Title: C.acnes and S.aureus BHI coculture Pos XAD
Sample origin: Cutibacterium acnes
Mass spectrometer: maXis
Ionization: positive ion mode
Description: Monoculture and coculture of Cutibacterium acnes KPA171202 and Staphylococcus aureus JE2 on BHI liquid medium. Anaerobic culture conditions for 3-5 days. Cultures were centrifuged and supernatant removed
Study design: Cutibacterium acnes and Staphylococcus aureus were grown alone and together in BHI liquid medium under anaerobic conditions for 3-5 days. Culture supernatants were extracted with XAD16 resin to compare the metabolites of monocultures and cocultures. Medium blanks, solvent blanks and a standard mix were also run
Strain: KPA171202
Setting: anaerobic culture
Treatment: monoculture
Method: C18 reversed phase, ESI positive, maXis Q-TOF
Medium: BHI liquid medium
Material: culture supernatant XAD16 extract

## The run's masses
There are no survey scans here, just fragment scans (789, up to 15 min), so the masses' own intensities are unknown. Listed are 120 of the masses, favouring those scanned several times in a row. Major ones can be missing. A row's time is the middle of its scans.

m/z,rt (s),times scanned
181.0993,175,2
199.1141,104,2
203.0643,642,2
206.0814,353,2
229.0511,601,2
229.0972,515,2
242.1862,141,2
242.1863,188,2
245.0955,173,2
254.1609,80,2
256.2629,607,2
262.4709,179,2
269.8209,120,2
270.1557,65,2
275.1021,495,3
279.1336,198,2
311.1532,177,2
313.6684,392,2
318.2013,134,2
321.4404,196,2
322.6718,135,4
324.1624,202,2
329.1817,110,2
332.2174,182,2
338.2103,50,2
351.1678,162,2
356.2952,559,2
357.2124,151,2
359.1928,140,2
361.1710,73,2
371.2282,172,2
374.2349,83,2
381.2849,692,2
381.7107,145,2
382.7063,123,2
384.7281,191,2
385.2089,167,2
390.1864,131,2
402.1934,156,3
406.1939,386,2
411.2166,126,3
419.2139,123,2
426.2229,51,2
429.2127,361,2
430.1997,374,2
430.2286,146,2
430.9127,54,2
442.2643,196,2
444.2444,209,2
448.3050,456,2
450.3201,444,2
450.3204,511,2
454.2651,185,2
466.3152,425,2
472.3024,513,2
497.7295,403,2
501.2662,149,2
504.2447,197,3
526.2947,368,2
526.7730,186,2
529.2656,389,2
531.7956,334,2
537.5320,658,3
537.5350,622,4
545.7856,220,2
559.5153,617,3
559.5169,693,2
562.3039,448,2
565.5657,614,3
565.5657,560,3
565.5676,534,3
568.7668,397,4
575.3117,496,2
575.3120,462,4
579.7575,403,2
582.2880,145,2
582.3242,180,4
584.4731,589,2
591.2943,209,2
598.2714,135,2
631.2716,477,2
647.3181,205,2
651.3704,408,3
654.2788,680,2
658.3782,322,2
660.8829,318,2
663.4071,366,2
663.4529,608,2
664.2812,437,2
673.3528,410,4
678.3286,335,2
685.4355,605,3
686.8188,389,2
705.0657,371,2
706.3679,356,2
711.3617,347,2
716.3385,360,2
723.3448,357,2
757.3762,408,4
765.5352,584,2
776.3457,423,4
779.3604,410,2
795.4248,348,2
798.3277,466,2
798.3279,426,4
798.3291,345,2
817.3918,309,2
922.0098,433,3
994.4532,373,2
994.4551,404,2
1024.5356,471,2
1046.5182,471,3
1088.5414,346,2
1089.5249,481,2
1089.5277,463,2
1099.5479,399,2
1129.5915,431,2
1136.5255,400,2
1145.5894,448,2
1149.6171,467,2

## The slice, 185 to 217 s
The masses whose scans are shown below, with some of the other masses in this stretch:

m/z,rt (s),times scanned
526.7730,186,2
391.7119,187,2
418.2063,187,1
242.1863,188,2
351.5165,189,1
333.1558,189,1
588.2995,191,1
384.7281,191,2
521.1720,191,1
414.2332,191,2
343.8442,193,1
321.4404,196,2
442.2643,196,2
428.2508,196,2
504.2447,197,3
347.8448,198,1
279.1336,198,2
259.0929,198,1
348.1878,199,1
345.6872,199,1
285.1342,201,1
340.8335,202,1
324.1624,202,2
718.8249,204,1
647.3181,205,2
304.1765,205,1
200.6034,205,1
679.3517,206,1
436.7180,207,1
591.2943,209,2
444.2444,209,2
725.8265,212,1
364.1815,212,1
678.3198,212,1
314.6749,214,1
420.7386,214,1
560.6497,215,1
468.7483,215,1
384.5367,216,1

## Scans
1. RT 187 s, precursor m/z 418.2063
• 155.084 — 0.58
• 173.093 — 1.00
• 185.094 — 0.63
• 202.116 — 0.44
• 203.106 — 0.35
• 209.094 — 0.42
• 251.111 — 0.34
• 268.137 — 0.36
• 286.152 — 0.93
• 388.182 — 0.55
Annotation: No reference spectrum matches. Formula: undetermined. Small ions: 173.093 C7H13N2O3+.

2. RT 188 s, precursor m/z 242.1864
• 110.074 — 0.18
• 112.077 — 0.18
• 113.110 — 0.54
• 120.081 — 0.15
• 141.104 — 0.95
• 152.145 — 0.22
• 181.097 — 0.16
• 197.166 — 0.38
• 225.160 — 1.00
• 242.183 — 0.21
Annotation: Likely formula C12H23N3O2 ([M+H]+, ion C12H24N3O2+). (p = 0.83).
Peaks: m/z 225.160 C12H21N2O2+; m/z 197.166 C11H21N2O+; m/z 152.145 C10H18N+; m/z 141.104 C7H13N2O+; m/z 120.081 C8H10N+
Possible structures for C12H23N3O2 [M+H]+ (probability): 3-(4-aminobutyl)-6-(2-methylpropyl)piperazine-2,5-dione, CC(C)CC1NC(=O)C(CCCCN)NC1=O (0.25); 3-(4-aminobutyl)-6-[(2S)-butan-2-yl]piperazine-2,5-dione, CCC(C)C1NC(=O)C(CCCCN)NC1=O (in silico) (0.06); none of these (0.69)

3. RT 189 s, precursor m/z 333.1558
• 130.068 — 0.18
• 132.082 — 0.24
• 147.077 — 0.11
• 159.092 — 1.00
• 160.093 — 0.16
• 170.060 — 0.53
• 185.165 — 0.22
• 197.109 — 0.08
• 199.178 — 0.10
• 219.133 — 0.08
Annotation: Tentatively tryptophylglutamine, NC(=O)CCC(NC(=O)C(N)Cc1c[nH]c2ccccc12)C(=O)O or a related isomer (C16H20N4O4, [M+H]+). (p = 0.51).
Peaks: m/z 197.109 C13H13N2+; m/z 170.060 C11H8NO+; m/z 159.092 C10H11N2+; m/z 147.077 C5H11N2O3+; m/z 132.082 C9H10N+

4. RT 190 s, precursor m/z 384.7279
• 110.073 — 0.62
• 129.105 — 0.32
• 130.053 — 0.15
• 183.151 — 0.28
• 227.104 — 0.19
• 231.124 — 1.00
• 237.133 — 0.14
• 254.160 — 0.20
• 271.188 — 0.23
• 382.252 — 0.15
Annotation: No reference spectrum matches. Formula: undetermined.

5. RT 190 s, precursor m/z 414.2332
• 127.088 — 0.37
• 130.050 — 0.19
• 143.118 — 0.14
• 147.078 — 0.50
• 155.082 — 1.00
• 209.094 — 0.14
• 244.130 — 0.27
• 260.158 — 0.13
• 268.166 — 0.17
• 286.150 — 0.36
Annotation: Tentatively CC(C)CC(NC(=O)CNC(=O)C1CCCN1)C(=O)NC(CCC(N)=O)C(=O)O or a related isomer (C18H31N5O6, [M+H]+). (p = 0.50).
Peaks: m/z 268.166 C13H22N3O3+; m/z 244.130 C10H18N3O4+; m/z 209.094 C10H13N2O3+; m/z 155.082 C7H11N2O2+; m/z 147.078 C5H11N2O3+; m/z 143.118 C7H15N2O+; m/z 130.050 C5H8NO3+
Possible structures for C18H31N5O6 [M+H]+ (probability): CC(C)CC(NC(=O)CNC(=O)C1CCCN1)C(=O)NC(CCC(N)=O)C(=O)O (0.19); CCC(C)C(NC(=O)CNC(=O)C1CCCN1)C(=O)NC(CCC(N)=O)C(=O)O (in silico) (0.05); none of these (0.76)

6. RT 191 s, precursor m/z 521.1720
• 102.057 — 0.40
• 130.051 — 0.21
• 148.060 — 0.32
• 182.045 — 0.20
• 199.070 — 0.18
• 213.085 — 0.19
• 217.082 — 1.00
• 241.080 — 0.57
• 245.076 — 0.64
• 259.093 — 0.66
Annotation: Likely formula C19H28N4O13 ([M+H]+, ion C19H29N4O13+). (p = 0.83).
Peaks: m/z 259.093 C10H15N2O6+; m/z 217.082 C8H13N2O5+; m/z 148.060 C5H10NO4+; m/z 130.051 C5H8NO3+
Possible structures for C19H28N4O13 [M+H]+ (probability): NC(CC(=O)O)C(=O)NC(CCC(=O)O)C(=O)NC(CCC(=O)O)C(=O)NC(CCC(=O)O)C(=O)O (in silico) (0.09); NC(CC(=O)O)C(=O)NC(CCC(=O)O)C(=O)NC(CCC(=O)NC(CCC(=O)O)C(=O)O)C(=O)O (in silico) (0.03); none of these (0.88)

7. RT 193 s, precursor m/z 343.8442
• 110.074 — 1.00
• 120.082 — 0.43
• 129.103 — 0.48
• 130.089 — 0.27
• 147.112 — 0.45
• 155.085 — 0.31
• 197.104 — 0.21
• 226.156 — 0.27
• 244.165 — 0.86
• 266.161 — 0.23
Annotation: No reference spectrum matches. Formula: undetermined. Small ions: 120.082 C8H10N+. Possible markers: 120.082 (phenylalanine immonium).

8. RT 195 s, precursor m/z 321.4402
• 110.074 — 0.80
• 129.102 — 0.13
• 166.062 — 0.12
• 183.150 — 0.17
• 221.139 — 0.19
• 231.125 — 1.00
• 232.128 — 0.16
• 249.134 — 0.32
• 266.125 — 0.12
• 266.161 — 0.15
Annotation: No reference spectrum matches. Formula: undetermined.

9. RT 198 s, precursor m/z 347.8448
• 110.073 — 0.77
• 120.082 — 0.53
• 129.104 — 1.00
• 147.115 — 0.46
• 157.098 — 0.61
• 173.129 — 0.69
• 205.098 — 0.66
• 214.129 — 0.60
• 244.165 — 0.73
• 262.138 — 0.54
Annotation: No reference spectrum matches. Formula: undetermined. Small ions: 129.104 C6H13N2O+, 120.082 C8H10N+. Possible markers: 120.082 (phenylalanine immonium).

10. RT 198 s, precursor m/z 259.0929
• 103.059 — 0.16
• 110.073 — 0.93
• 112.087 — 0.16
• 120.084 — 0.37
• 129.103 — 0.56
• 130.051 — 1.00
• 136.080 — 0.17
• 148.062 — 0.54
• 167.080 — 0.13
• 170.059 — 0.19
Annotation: Ion formula C10H15N2O6+; adduct and structure open. A better scan would help confirm this. (p = 0.97).
Peaks: m/z 170.059 C8H10O4+•; m/z 148.062 C5H10NO4+; m/z 130.051 C5H8NO3+; m/z 129.103 C6H13N2O+

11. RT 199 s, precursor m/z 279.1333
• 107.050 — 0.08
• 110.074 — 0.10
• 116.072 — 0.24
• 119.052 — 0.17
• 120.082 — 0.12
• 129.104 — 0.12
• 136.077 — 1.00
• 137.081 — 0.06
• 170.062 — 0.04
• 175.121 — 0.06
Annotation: Likely formula C14H18N2O4 ([M+H]+, ion C14H19N2O4+). (p = 0.86).
Peaks: m/z 170.062 C11H8NO+; m/z 136.077 C8H10NO+; m/z 120.082 C8H10N+; m/z 116.072 C5H10NO2+; m/z 107.050 C7H7O+

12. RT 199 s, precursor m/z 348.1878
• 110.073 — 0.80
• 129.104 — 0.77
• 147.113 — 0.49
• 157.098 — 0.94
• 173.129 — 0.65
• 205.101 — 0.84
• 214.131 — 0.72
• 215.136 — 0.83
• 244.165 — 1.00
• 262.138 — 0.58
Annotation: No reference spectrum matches. Formula: undetermined. Small ions: 147.113 C6H15N2O2+.

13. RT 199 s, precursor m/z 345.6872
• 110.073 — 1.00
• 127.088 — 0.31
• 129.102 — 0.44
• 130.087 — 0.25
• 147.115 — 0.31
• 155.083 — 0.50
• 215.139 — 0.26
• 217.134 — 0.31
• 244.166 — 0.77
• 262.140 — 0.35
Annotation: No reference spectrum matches. Formula: undetermined. Small ions: 130.087 C6H12NO2+, 127.088 C6H11N2O+.

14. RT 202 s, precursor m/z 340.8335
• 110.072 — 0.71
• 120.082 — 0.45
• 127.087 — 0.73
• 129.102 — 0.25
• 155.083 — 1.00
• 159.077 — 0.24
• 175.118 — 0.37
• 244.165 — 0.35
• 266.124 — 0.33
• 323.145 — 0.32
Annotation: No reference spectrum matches. Formula: undetermined. Small ions: 120.082 C8H10N+. Possible markers: 120.082 (phenylalanine immonium).

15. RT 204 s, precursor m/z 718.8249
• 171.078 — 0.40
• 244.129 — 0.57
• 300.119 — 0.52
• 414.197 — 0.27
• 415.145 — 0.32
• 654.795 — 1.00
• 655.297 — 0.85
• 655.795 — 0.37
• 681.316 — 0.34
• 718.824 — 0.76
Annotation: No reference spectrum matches. Formula: undetermined.

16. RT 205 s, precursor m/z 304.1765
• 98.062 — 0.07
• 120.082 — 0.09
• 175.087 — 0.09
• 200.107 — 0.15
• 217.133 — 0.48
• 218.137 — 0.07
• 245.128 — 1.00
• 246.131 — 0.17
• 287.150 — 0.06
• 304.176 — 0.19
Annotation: Likely N=C(N)NCCCC1NC(=O)C(Cc2ccccc2)NC1=O or a close isomer (C15H21N5O2, [M+H]+). (p = 0.75).
Peaks: m/z 304.176 C15H22N5O2+ (precursor); m/z 287.150 C15H19N4O2+; m/z 175.087 C10H11N2O+; m/z 120.082 C8H10N+

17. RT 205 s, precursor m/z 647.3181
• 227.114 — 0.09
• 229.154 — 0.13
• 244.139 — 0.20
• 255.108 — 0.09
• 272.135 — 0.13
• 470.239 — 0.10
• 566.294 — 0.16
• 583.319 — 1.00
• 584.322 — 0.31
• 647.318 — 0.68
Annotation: Best ion formula, uncertain: C26H47N8O9S+. (p = 0.87).
Peaks: m/z 647.318 C26H47N8O9S+ (precursor); m/z 583.319 C25H43N8O8+; m/z 566.294 C25H40N7O8+

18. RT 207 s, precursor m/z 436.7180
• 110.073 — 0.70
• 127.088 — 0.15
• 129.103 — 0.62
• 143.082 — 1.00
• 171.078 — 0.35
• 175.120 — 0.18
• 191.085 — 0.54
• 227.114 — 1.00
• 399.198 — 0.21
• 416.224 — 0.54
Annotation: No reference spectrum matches. Formula: undetermined. Small ions: 143.082 C6H11N2O2+, 129.103 C6H13N2O+, 127.088 C6H11N2O+.

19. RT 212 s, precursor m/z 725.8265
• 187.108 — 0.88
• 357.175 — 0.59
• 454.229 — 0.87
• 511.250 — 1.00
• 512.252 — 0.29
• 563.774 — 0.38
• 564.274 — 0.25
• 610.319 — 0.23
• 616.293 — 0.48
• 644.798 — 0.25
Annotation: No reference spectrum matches. Formula: undetermined.

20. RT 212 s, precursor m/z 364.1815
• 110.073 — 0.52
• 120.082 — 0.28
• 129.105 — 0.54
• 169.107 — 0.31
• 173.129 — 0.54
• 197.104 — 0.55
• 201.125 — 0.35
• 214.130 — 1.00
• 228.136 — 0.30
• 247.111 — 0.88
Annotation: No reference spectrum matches. Formula: undetermined. Small ions: 120.082 C8H10N+. Possible markers: 120.082 (phenylalanine immonium).

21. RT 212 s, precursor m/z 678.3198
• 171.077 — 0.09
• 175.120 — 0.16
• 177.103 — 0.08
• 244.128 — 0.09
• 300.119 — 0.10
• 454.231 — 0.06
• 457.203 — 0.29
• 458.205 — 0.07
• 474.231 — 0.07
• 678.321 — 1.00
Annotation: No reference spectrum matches. Formula: undetermined.

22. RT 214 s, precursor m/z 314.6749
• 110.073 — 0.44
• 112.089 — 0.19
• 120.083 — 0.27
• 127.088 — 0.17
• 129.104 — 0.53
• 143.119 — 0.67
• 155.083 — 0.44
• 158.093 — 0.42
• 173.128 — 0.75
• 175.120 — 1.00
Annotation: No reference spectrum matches. Formula: undetermined.

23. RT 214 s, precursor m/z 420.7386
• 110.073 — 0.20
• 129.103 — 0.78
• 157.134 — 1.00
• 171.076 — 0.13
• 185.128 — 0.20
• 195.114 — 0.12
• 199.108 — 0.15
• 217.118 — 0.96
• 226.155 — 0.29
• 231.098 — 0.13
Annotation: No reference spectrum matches. Formula: undetermined. Small ions: 129.103 C6H13N2O+.

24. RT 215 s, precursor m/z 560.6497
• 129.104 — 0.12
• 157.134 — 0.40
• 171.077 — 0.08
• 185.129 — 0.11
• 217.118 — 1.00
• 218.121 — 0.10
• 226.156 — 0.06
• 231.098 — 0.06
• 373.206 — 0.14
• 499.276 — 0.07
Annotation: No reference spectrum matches. Formula: undetermined. Small ions: 171.077 C7H11N2O3+, 129.104 C6H13N2O+.

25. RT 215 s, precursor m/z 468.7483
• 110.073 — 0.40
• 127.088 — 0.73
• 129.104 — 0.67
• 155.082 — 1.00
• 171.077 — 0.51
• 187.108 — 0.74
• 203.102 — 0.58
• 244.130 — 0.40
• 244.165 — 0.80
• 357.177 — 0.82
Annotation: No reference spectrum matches. Formula: undetermined. Small ions: 171.077 C7H11N2O3+, 129.104 C6H13N2O+, 127.088 C6H11N2O+.

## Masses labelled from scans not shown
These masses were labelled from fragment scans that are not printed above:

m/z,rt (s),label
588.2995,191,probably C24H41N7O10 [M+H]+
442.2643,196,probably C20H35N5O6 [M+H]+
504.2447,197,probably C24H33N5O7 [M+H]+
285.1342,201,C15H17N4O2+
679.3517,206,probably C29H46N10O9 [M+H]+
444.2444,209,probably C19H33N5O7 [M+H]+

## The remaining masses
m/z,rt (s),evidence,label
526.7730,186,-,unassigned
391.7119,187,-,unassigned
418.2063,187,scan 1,unassigned
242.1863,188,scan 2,probably C12H23N3O2 [M+H]+
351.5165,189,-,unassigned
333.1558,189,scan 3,"tentatively tryptophylglutamine or an isomer, C16H20N4O4 [M+H]+"
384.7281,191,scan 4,unassigned
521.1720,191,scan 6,probably C19H28N4O13 [M+H]+
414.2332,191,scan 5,"tentatively CC(C)CC(NC(=O)CNC(=O)C1CCCN1)C(=O)NC(CCC(N)=O)C(=O)O or an isomer, C18H31N5O6 [M+H]+"
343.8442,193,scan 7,unassigned
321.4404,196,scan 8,unassigned
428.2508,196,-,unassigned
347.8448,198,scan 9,unassigned
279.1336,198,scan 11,probably C14H18N2O4 [M+H]+
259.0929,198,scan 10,probably C10H15N2O6+
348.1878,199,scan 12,unassigned
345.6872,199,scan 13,unassigned
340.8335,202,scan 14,unassigned
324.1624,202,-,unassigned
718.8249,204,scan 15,unassigned
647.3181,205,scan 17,tentatively C26H47N8O9S+
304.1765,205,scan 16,"likely N=C(N)NCCCC1NC(=O)C(Cc2ccccc2)NC1=O or an isomer, C15H21N5O2 [M+H]+"
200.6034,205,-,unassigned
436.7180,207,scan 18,unassigned
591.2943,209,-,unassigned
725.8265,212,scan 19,unassigned
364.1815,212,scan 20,unassigned
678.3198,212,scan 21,unassigned
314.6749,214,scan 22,unassigned
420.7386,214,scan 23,unassigned
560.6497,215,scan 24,unassigned
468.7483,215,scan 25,unassigned
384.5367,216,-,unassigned